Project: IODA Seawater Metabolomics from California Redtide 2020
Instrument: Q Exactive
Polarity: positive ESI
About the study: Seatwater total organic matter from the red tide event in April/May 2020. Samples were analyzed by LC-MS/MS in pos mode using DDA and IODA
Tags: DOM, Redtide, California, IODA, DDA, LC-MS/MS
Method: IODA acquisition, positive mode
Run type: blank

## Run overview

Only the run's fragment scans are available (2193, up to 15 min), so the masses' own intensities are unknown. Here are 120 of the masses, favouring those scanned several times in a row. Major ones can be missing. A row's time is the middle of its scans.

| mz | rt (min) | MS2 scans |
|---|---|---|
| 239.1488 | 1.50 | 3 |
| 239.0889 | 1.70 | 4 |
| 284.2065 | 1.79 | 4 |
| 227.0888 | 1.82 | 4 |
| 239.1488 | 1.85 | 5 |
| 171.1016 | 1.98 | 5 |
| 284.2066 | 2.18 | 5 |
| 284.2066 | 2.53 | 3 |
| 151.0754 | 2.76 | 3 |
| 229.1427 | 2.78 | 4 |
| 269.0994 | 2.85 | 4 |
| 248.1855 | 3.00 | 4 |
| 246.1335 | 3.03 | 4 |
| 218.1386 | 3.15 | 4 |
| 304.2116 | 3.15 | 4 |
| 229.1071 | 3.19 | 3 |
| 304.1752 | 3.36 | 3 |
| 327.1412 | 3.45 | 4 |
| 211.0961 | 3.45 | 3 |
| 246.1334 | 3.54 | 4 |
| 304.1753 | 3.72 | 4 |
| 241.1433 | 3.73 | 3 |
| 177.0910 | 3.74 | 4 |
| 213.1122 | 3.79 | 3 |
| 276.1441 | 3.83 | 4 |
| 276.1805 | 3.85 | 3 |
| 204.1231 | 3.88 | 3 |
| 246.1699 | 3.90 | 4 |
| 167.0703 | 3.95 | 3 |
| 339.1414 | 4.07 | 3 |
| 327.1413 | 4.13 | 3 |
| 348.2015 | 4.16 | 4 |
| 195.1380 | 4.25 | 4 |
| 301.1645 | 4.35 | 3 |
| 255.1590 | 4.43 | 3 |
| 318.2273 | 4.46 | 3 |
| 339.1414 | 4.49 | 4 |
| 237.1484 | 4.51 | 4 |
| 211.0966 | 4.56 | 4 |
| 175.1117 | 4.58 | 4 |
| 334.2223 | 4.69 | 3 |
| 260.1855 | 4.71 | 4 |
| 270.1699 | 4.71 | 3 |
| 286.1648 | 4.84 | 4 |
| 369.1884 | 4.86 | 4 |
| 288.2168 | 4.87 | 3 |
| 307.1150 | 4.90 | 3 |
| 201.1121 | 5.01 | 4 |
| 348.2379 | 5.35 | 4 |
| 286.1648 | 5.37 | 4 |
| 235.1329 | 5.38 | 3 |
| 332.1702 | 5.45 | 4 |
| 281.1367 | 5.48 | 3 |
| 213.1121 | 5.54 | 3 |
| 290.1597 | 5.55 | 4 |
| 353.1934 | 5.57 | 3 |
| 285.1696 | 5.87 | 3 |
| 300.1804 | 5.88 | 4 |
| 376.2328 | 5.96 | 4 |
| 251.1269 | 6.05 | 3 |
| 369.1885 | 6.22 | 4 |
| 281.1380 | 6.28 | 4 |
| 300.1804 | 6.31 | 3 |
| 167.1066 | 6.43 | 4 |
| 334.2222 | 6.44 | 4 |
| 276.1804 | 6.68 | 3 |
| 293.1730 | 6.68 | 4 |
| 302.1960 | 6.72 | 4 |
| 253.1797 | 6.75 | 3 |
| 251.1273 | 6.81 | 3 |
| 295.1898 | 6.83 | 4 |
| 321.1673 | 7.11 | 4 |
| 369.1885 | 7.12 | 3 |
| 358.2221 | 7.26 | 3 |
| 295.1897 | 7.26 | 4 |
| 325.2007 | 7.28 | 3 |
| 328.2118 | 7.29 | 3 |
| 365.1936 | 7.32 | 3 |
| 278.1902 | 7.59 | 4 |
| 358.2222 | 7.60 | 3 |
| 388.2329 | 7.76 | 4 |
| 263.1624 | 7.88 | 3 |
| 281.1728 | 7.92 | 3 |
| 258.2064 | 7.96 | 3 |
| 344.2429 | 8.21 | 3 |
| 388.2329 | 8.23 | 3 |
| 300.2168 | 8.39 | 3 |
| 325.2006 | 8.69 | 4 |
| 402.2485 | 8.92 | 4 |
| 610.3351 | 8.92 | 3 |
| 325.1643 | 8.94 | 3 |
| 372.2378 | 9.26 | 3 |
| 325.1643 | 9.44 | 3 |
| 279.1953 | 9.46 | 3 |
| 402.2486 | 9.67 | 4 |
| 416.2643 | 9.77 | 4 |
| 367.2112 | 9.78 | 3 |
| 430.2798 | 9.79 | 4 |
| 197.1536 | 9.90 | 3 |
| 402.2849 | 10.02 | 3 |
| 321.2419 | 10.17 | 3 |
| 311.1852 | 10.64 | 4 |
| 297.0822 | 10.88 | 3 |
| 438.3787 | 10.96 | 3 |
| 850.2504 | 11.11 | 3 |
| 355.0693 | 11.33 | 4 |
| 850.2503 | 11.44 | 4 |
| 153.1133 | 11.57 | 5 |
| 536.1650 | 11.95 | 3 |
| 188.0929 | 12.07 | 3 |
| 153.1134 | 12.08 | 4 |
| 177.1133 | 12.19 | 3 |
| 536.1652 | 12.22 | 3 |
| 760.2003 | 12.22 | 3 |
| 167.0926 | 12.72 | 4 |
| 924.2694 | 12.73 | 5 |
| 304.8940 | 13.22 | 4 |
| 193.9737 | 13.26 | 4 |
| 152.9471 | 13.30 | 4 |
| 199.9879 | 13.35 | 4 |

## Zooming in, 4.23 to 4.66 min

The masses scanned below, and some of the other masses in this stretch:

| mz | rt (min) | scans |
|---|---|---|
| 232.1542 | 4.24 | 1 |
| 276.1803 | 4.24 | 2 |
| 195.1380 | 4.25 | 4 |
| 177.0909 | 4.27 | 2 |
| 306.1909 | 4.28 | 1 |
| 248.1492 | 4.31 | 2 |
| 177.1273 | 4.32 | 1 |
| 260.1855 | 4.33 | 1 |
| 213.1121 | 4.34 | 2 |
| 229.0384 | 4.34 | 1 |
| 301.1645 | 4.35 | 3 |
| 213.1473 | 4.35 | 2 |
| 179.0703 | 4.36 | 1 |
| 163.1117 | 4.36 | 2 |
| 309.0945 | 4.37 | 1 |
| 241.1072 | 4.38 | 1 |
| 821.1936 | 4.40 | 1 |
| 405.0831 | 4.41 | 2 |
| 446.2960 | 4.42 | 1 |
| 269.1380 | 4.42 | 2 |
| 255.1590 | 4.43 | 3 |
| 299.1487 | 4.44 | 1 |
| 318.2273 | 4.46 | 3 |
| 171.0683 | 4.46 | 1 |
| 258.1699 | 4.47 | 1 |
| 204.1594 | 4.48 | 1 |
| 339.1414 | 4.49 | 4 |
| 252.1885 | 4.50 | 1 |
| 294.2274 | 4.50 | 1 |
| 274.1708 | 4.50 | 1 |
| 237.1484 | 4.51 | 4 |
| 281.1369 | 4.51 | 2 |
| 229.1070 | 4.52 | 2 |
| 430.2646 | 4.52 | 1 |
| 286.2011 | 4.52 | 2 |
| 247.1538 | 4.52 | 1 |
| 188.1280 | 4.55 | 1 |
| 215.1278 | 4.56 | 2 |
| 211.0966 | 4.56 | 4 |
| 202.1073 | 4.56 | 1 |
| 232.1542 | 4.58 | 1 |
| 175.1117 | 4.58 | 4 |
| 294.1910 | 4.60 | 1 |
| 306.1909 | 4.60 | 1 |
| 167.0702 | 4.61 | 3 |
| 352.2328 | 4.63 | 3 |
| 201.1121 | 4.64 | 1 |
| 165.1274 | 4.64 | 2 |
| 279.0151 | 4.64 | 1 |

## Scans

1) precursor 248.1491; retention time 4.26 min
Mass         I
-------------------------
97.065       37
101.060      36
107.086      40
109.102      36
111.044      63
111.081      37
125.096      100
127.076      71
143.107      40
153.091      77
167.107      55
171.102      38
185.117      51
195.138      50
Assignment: Composition C11H22NO5+; not identified further. (p = 1.00).
Assigned peaks:
- 97.065 = C6H9O+ loss of C5H13NO4
- 101.060 = C5H9O2+ loss of C6H13NO3
- 107.086 = C8H11+
- 109.102 = C8H13+ loss of C3H9NO5
- 111.044 = C6H7O2+
- 111.081 = C7H11O+ loss of C4H11NO4
- 125.096 = C8H13O+ loss of C3H9NO4
- 127.076 = C7H11O2+ loss of C4H11NO3
- 143.107 = C8H15O2+ loss of C3H7NO3
- 153.091 = C9H13O2+
- 167.107 = C10H15O2+
- 171.102 = C9H15O3+ loss of C2H7NO2
- 185.117 = C10H17O3+ loss of CH5NO2

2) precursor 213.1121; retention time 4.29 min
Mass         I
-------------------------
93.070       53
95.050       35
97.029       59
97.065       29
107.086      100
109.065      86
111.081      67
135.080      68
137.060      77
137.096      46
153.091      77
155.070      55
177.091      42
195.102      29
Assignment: Composition C11H17O4+; not identified further. (p = 1.00).
Assigned peaks:
- 93.070 = C7H9+ loss of C4H8O4
- 95.050 = C6H7O+ loss of C5H10O3
- 97.029 = C5H5O2+ loss of C6H12O2
- 97.065 = C6H9O+ loss of C5H8O3
- 107.086 = C8H11+ loss of C3H6O4
- 109.065 = C7H9O+ loss of C4H8O3
- 111.081 = C7H11O+ loss of C4H6O3
- 135.080 = C9H11O+ loss of C2H6O3
- 137.060 = C8H9O2+ loss of C3H8O2
- 153.091 = C9H13O2+ loss of C2H4O2
- 155.070 = C8H11O3+ loss of C3H6O
- 177.091 = C11H13O2+ loss of 2 H2O
- 195.102 = C11H15O3+ loss of H2O

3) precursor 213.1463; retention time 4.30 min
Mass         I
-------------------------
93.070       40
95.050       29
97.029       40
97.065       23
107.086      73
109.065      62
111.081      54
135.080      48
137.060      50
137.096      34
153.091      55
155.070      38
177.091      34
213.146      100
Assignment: No formula scored well. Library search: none. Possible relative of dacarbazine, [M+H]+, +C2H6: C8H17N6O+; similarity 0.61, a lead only.

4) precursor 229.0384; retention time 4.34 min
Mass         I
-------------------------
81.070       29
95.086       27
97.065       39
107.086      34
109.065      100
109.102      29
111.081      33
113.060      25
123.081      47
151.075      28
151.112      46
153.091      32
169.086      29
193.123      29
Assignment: Low-mass fragments fit 81.070 C6H9+. No formula scored well. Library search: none.

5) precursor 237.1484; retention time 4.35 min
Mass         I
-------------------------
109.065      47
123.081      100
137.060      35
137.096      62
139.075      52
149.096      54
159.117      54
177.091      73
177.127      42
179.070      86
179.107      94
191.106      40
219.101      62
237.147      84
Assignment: Composition C14H21O3+; not identified further. (p = 1.00).
Assigned peaks:
- 109.065 = C7H9O+ loss of C7H12O2
- 137.060 = C8H9O2+ loss of C6H12O
- 139.075 = C8H11O2+ loss of C6H10O
- 149.096 = C10H13O+ loss of C4H8O2
- 159.117 = C12H15+ loss of C2H6O3
- 177.091 = C11H13O2+ loss of C3H8O
- 177.127 = C12H17O+ loss of C2H4O2
- 179.070 = C10H11O3+ loss of C4H10
- 179.107 = C11H15O2+ loss of C3H6O
- 191.106 = C12H15O2+ loss of C2H6O
- 237.147 = C14H21O3+ precursor

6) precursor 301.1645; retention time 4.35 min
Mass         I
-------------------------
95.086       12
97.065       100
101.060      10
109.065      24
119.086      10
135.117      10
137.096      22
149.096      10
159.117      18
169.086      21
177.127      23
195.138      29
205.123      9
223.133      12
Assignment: Composition C15H25O6+; not identified further. (p = 1.00).
Assigned peaks:
- 95.086 = C7H11+
- 97.065 = C6H9O+
- 101.060 = C5H9O2+
- 109.065 = C7H9O+ loss of C8H16O5
- 119.086 = C9H11+ loss of C6H14O6
- 135.117 = C10H15+ loss of C5H10O6
- 149.096 = C10H13O+ loss of C5H12O5
- 159.117 = C12H15+
- 169.086 = C9H13O3+ loss of C6H12O3
- 177.127 = C12H17O+ loss of C3H8O5
- 195.138 = C12H19O2+ loss of C3H6O4
- 205.123 = C13H17O2+
- 223.133 = C13H19O3+ loss of C2H6O3

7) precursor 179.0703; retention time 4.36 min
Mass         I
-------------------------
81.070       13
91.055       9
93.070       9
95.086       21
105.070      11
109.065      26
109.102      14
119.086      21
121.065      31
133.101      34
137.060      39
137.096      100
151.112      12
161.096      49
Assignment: C10H11O3+; most likely C10H10O3 as [M+H]+. No structure assigned.

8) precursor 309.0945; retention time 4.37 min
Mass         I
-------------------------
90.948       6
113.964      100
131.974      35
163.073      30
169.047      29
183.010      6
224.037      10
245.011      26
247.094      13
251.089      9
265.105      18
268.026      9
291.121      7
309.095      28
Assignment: Ion formula probably C13H18NaO7+.

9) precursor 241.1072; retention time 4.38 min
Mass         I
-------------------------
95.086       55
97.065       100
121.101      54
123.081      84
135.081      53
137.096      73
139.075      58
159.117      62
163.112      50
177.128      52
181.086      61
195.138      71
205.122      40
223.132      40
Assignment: C12H17O5+; most likely C12H16O5 as [M+H]+. No structure assigned. (p = 0.79).
Assigned peaks:
- 95.086 = C7H11+ loss of C5H6O5
- 97.065 = C6H9O+ loss of C6H8O4
- 135.081 = C9H11O+ loss of C3H6O4
- 139.075 = C8H11O2+ loss of C4H6O3
- 163.112 = C11H15O+ loss of CH2O4
- 181.086 = C10H13O3+ loss of C2H4O2

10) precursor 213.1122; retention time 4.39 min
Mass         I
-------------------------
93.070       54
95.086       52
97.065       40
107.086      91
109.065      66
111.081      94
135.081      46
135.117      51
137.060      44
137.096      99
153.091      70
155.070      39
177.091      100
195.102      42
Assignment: Composition C11H17O4+; not identified further. (p = 1.00).
Assigned peaks:
- 93.070 = C7H9+ loss of C4H8O4
- 95.086 = C7H11+ loss of C4H6O4
- 97.065 = C6H9O+ loss of C5H8O3
- 107.086 = C8H11+ loss of C3H6O4
- 109.065 = C7H9O+ loss of C4H8O3
- 111.081 = C7H11O+ loss of C4H6O3
- 135.081 = C9H11O+ loss of C2H6O3
- 135.117 = C10H15+ loss of CH2O4
- 137.060 = C8H9O2+ loss of C3H8O2
- 153.091 = C9H13O2+ loss of C2H4O2
- 155.070 = C8H11O3+ loss of C3H6O
- 177.091 = C11H13O2+ loss of 2 H2O
- 195.102 = C11H15O3+ loss of H2O

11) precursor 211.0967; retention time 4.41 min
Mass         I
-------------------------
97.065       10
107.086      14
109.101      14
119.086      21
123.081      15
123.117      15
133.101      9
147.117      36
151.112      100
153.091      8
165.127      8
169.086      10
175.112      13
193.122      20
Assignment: Composition C11H15O4+; not identified further. (p = 0.99).
Assigned peaks:
- 97.065 = C6H9O+ loss of C5H6O3
- 107.086 = C8H11+ loss of C3H4O4
- 109.101 = C8H13+ loss of C3H2O4
- 119.086 = C9H11+ loss of C2H4O4
- 123.117 = C9H15+ loss of C2O4
- 133.101 = C10H13+ loss of CH2O4
- 153.091 = C9H13O2+ loss of C2H2O2
- 169.086 = C9H13O3+ loss of C2H2O

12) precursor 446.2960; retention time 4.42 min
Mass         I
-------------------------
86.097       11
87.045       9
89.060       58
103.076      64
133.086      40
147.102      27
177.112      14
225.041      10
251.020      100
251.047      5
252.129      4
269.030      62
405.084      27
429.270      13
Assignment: C19H44NO10+; most likely C19H40O10 as [M+NH4]+. No structure assigned. (p = 0.96). Class: Organooxygen compounds.
Assigned peaks:
- 87.045 = C4H7O2+
- 89.060 = C4H9O2+
- 103.076 = C5H11O2+
- 133.086 = C6H13O3+
- 147.102 = C7H15O3+
- 177.112 = C8H17O4+
- 429.270 = C19H41O10+ loss of NH3
Ranked candidates for C19H40O10 [M+NH4]+:
- nonaethylene glycol monomethyl ether, COCCOCCOCCOCCOCCOCCOCCOCCOCCO: 29%
- none of these: 71%

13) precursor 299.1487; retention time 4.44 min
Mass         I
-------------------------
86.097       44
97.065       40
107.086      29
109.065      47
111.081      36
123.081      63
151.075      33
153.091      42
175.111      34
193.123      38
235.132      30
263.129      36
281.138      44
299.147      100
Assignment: Mass differences fit H2O to 281.138, 2 H2O to 263.129, CH2O2 + H2O to 235.132, C6H10O4 to 153.091. Low-mass fragments fit 107.086 C8H11+, 97.065 C6H9O+, 86.097 C5H12N+. No formula scored well. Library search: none.

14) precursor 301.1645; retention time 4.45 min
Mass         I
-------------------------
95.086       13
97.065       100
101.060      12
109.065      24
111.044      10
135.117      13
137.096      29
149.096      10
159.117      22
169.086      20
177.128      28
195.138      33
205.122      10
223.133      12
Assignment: Composition C15H25O6+; not identified further. (p = 1.00).
Assigned peaks:
- 95.086 = C7H11+
- 97.065 = C6H9O+
- 101.060 = C5H9O2+
- 109.065 = C7H9O+ loss of C8H16O5
- 111.044 = C6H7O2+ loss of C9H18O4
- 135.117 = C10H15+ loss of C5H10O6
- 149.096 = C10H13O+ loss of C5H12O5
- 159.117 = C12H15+
- 169.086 = C9H13O3+ loss of C6H12O3
- 177.128 = C12H17O+ loss of C3H8O5
- 195.138 = C12H19O2+ loss of C3H6O4
- 205.122 = C13H17O2+
- 223.133 = C13H19O3+ loss of C2H6O3

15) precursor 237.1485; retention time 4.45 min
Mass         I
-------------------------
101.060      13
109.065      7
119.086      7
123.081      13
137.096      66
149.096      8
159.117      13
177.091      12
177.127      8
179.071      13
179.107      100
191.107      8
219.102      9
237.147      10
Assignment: Composition C14H21O3+; not identified further. (p = 1.00).
Assigned peaks:
- 101.060 = C5H9O2+ loss of C9H12O
- 109.065 = C7H9O+ loss of C7H12O2
- 119.086 = C9H11+ loss of C5H10O3
- 149.096 = C10H13O+ loss of C4H8O2
- 159.117 = C12H15+ loss of C2H6O3
- 177.091 = C11H13O2+ loss of C3H8O
- 177.127 = C12H17O+ loss of C2H4O2
- 179.071 = C10H11O3+ loss of C4H10
- 179.107 = C11H15O2+ loss of C3H6O
- 191.107 = C12H15O2+ loss of C2H6O
- 237.147 = C14H21O3+ precursor

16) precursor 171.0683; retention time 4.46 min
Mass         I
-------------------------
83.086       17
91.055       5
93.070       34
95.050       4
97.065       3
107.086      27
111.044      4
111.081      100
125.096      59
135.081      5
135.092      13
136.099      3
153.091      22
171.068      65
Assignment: Mass differences fit HCl to 135.092. Low-mass fragments fit 135.092 C8H11N2+, 107.086 C8H11+, 93.070 C7H9+, 91.055 C7H7+, 83.086 C6H11+. No formula scored well. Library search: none.

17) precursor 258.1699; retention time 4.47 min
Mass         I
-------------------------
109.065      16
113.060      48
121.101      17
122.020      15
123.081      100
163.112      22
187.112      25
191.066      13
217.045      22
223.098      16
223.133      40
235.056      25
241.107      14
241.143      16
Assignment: C13H24NO4+; most likely C13H20O4 as [M+NH4]+. No structure assigned. (p = 0.99).
Assigned peaks:
- 109.065 = C7H9O+ loss of C6H15NO3
- 113.060 = C6H9O2+ loss of C7H15NO2
- 163.112 = C11H15O+
- 187.112 = C13H15O+
- 223.133 = C13H19O3+ loss of H2O + NH3
- 241.143 = C13H21O4+ loss of NH3

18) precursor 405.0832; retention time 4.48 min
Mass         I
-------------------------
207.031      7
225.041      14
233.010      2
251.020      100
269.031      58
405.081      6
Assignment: Candidate ion formulas, none certain: C20H13N4O6+, score 0.15. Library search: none.

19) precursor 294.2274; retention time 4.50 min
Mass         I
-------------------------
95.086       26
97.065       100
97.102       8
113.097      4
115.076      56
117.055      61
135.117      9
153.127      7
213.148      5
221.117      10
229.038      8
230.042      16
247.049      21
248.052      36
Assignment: C14H32NO5+; most likely C14H28O5 as [M+NH4]+. No structure assigned. (p = 0.82).
Assigned peaks:
- 95.086 = C7H11+
- 97.065 = C6H9O+
- 97.102 = C7H13+
- 113.097 = C7H13O+
- 115.076 = C6H11O2+
- 117.055 = C5H9O3+
- 135.117 = C10H15+
- 153.127 = C10H17O+
- 213.148 = C12H21O3+

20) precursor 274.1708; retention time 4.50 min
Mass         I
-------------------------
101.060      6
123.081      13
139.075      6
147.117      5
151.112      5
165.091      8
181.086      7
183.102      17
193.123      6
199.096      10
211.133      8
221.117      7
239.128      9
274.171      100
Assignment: No formula scored well. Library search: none.

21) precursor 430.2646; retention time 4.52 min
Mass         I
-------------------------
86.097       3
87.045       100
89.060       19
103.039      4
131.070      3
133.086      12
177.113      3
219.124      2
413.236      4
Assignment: C18H40NO10+; most likely C18H36O10 as [M+NH4]+. No structure assigned. (p = 1.00).
Assigned peaks:
- 87.045 = C4H7O2+
- 89.060 = C4H9O2+
- 133.086 = C6H13O3+
Ranked candidates for C18H36O10 [M+NH4]+:
- CC(=O)OCCOCCOCCOCCOCCOCCOCCOCCO (in silico): 19%
- OCCOCCOCCOC=COCCOCCOCCOCCOCCO: 4%
- none of these: 77%

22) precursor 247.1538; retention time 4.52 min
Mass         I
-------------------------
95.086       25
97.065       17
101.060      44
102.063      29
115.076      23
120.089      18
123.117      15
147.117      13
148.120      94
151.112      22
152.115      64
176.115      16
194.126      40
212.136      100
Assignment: Ion formula probably C12H23O5+. Much of the strong signal is not assigned to this ion.

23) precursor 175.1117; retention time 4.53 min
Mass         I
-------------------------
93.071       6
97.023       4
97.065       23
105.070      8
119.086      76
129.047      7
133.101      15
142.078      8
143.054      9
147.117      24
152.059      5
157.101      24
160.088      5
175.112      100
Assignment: Composition C12H15O+; not identified further. (p = 1.00).
Assigned peaks:
- 93.071 = C7H9+ loss of C5H6O
- 97.065 = C6H9O+ loss of C6H6
- 105.070 = C8H9+ loss of C4H6O
- 119.086 = C9H11+ loss of C3H4O
- 133.101 = C10H13+ loss of C2H2O
- 142.078 = C11H10+•
- 147.117 = C11H15+ loss of CO
- 157.101 = C12H13+ loss of H2O
- 175.112 = C12H15O+ precursor

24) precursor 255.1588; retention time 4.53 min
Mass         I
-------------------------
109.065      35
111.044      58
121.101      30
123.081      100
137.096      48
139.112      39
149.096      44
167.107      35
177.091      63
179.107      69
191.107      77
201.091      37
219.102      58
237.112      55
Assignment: C14H23O4+; most likely C14H22O4 as [M+H]+. No structure assigned. (p = 0.95).
Assigned peaks:
- 109.065 = C7H9O+ loss of C7H14O3
- 111.044 = C6H7O2+ loss of C8H16O2
- 139.112 = C9H15O+ loss of C5H8O3
- 149.096 = C10H13O+ loss of C4H10O3
- 167.107 = C10H15O2+ loss of C4H8O2
- 177.091 = C11H13O2+
- 179.107 = C11H15O2+ loss of C3H8O2
- 191.107 = C12H15O2+

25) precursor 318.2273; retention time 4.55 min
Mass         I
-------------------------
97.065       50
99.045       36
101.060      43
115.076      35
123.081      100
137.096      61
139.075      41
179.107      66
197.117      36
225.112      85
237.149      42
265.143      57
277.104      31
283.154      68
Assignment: Ion formula probably C16H32NO5+. This spectrum alone may not be enough to confirm it. (p = 0.58).
Assigned peaks:
- 97.065 = C6H9O+
- 99.045 = C5H7O2+
- 101.060 = C5H9O2+
- 115.076 = C6H11O2+
- 139.075 = C8H11O2+
- 237.149 = C14H21O3+

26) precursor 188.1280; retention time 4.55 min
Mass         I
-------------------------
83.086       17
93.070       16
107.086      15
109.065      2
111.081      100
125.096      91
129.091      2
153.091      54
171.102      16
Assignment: Composition C9H18NO3+; not identified further. (p = 1.00). Class: Lactones.
Assigned peaks:
- 83.086 = C6H11+ loss of C3H7NO3
- 93.070 = C7H9+
- 107.086 = C8H11+
- 111.081 = C7H11O+ loss of C2H7NO2
- 125.096 = C8H13O+ loss of CH5NO2
- 153.091 = C9H13O2+ loss of H2O + NH3
- 171.102 = C9H15O3+ loss of NH3

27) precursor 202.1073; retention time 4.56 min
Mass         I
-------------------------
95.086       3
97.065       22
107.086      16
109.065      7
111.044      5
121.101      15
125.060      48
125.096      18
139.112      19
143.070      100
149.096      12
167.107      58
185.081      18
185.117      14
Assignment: C9H16NO4+; most likely C9H12O4 as [M+NH4]+. No structure assigned. (p = 0.97).
Assigned peaks:
- 97.065 = C6H9O+ loss of C3H7NO3
- 107.086 = C8H11+ loss of CH5NO4
- 109.065 = C7H9O+ loss of C2H7NO3
- 111.044 = C6H7O2+ loss of C3H9NO2
- 125.060 = C7H9O2+ loss of C2H7NO2
- 125.096 = C8H13O+ loss of CH3NO3
- 143.070 = C7H11O3+ loss of C2H5NO
- 185.081 = C9H13O4+ loss of NH3

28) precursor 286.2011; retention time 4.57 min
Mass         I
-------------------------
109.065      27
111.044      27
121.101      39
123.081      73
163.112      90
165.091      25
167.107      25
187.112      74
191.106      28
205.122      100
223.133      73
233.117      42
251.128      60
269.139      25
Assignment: Ion formula probably C15H28NO4+. (p = 0.84).
Assigned peaks:
- 109.065 = C7H9O+ loss of C8H19NO3
- 111.044 = C6H7O2+ loss of C9H21NO2
- 167.107 = C10H15O2+ loss of C5H13NO2
- 187.112 = C13H15O+
- 191.106 = C12H15O2+
- 205.122 = C13H17O2+
- 223.133 = C13H19O3+

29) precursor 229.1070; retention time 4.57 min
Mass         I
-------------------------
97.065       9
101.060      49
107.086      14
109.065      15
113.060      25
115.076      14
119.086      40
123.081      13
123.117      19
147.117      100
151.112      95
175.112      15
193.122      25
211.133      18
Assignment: C11H17O5+; most likely C11H16O5 as [M+H]+. No structure assigned. (p = 0.90).
Assigned peaks:
- 97.065 = C6H9O+ loss of C5H8O4
- 101.060 = C5H9O2+ loss of C6H8O3
- 107.086 = C8H11+ loss of C3H6O5
- 109.065 = C7H9O+ loss of C4H8O4
- 113.060 = C6H9O2+ loss of C5H8O3
- 115.076 = C6H11O2+ loss of C5H6O3
- 119.086 = C9H11+ loss of C2H6O5
- 123.117 = C9H15+ loss of C2H2O5
- 151.112 = C10H15O+ loss of CH2O4

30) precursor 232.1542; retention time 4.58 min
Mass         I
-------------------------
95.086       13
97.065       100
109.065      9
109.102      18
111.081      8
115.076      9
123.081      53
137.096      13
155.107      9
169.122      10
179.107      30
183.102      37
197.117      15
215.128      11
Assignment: Composition C11H22NO4+; not identified further. This ion alone may not settle the call. (p = 0.92).
Assigned peaks:
- 95.086 = C7H11+ loss of C4H11NO4
- 97.065 = C6H9O+ loss of C5H13NO3
- 109.065 = C7H9O+
- 109.102 = C8H13+ loss of C3H9NO4
- 111.081 = C7H11O+ loss of C4H11NO3
- 115.076 = C6H11O2+ loss of C5H11NO2
- 155.107 = C9H15O2+ loss of C2H7NO2
- 169.122 = C10H17O2+ loss of CH5NO2
- 179.107 = C11H15O2+ loss of 2 H2O + NH3
- 183.102 = C10H15O3+
- 197.117 = C11H17O3+ loss of H2O + NH3
- 215.128 = C11H19O4+ loss of NH3

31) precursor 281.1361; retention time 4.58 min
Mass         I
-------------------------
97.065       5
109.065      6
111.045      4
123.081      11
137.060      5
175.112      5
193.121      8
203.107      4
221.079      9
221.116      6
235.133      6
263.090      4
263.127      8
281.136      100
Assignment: Ion formula probably C13H22NaO5+. This ion alone may not settle the call. (p = 0.70).
Assigned peaks:
- 97.065 = C6H9O+ loss of C7H13NaO4
- 109.065 = C7H9O+ loss of C6H13NaO4
- 111.045 = C6H7O2+ loss of C7H15NaO3
- 137.060 = C8H9O2+
- 175.112 = C12H15O+
- 193.121 = C10H18NaO2+ loss of C3H4O3
- 203.107 = C13H15O2+
- 221.079 = C10H14NaO4+ loss of C3H8O
- 221.116 = C11H18NaO3+ loss of C2H4O2
- 235.133 = C12H20NaO3+ loss of CH2O2
- 263.127 = C13H20NaO4+ loss of H2O
- 281.136 = C13H22NaO5+ precursor

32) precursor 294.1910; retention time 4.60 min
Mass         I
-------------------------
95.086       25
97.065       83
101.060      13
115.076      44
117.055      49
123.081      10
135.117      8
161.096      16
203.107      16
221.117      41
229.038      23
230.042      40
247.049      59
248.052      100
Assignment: Ion formula probably C13H28NO6+. A better scan would help confirm this.

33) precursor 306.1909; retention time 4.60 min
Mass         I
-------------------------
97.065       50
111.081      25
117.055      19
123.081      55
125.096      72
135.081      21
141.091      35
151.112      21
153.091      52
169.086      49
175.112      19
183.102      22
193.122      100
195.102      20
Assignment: C14H28NO6+; most likely C14H24O6 as [M+NH4]+. No structure assigned. (p = 0.93).
Assigned peaks:
- 97.065 = C6H9O+
- 111.081 = C7H11O+ loss of C7H17NO5
- 117.055 = C5H9O3+ loss of C9H19NO3
- 125.096 = C8H13O+ loss of C6H15NO5
- 135.081 = C9H11O+
- 141.091 = C8H13O2+ loss of C6H15NO4
- 151.112 = C10H15O+
- 153.091 = C9H13O2+
- 175.112 = C12H15O+
- 193.122 = C12H17O2+
- 195.102 = C11H15O3+

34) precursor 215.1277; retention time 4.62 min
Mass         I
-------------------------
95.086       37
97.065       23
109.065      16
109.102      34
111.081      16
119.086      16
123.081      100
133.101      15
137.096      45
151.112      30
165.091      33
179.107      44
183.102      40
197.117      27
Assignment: Composition C11H19O4+; not identified further. (p = 1.00).
Assigned peaks:
- 95.086 = C7H11+ loss of C4H8O4
- 97.065 = C6H9O+ loss of C5H10O3
- 109.065 = C7H9O+ loss of C4H10O3
- 109.102 = C8H13+ loss of C3H6O4
- 111.081 = C7H11O+ loss of C4H8O3
- 119.086 = C9H11+
- 133.101 = C10H13+
- 151.112 = C10H15O+ loss of CH2O2 + H2O
- 165.091 = C10H13O2+
- 179.107 = C11H15O2+ loss of 2 H2O
- 183.102 = C10H15O3+ loss of CH4O
- 197.117 = C11H17O3+ loss of H2O

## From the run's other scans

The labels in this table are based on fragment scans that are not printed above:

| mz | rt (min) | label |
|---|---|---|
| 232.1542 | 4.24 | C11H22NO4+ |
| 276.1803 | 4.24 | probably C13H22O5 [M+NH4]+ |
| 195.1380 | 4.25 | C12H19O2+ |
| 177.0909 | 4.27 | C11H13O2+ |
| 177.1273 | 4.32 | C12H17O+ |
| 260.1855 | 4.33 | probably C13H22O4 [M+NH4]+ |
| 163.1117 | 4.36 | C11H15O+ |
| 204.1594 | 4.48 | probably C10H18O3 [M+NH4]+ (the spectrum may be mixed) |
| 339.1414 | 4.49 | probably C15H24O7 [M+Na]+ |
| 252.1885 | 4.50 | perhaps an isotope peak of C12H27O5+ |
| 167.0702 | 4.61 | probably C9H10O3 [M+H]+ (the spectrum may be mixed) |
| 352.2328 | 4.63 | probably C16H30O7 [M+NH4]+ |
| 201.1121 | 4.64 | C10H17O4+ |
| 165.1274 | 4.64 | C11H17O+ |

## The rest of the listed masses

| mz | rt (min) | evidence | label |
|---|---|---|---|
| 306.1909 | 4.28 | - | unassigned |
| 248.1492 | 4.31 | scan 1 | C11H22NO5+ |
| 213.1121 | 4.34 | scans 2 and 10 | C11H17O4+ |
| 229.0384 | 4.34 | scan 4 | unassigned |
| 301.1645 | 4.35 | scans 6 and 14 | C15H25O6+ |
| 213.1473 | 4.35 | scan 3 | unassigned |
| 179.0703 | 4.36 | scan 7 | probably C10H10O3 [M+H]+ |
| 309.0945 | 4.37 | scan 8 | tentatively C13H18NaO7+ |
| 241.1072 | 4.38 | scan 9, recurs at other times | probably C12H16O5 [M+H]+ (perhaps background, or a peak's tail) |
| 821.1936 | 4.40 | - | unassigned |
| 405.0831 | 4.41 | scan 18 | unassigned |
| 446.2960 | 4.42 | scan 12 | probably C19H40O10 [M+NH4]+ |
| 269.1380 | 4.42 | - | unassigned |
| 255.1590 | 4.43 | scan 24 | probably C14H22O4 [M+H]+ |
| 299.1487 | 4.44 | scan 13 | unassigned |
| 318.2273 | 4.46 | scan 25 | tentatively C16H32NO5+ |
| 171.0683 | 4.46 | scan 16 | unassigned |
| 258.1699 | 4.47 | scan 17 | probably C13H20O4 [M+NH4]+ |
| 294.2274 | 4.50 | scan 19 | probably C14H28O5 [M+NH4]+ |
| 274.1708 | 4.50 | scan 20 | unassigned |
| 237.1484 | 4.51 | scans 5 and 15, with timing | probably [M+H-H2O]+ of the molecule that gives 255.1590 (C14H22O4) |
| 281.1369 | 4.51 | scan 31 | tentatively C13H22NaO5+ |
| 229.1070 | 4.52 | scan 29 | probably C11H16O5 [M+H]+ |
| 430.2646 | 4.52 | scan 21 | probably C18H36O10 [M+NH4]+ |
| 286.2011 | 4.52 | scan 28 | tentatively C15H28NO4+ |
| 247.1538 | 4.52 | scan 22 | tentatively C12H23O5+ (the spectrum may be mixed) |
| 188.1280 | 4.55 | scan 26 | C9H18NO3+ |
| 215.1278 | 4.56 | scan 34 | C11H19O4+ |
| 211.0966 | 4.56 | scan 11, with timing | probably [M+H-H2O]+ of the molecule that gives 229.1070 (C11H16O5) |
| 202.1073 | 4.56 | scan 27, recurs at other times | probably C9H12O4 [M+NH4]+ (perhaps background, or a peak's tail) |
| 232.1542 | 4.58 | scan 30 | probably C11H22NO4+ |
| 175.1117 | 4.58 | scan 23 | C12H15O+ |
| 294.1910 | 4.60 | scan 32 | tentatively C13H28NO6+ |
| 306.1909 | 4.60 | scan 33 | probably C14H24O6 [M+NH4]+ |
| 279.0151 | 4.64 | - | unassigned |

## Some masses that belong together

- At 4.43 min, 2 masses probably come from one molecule, C14H22O4: 255.1590 [M+H]+ and 237.1484 [M+H-H2O]+.
- At 4.52 min, 2 masses probably come from one molecule, C11H16O5: 229.1070 [M+H]+ and 211.0966 [M+H-H2O]+.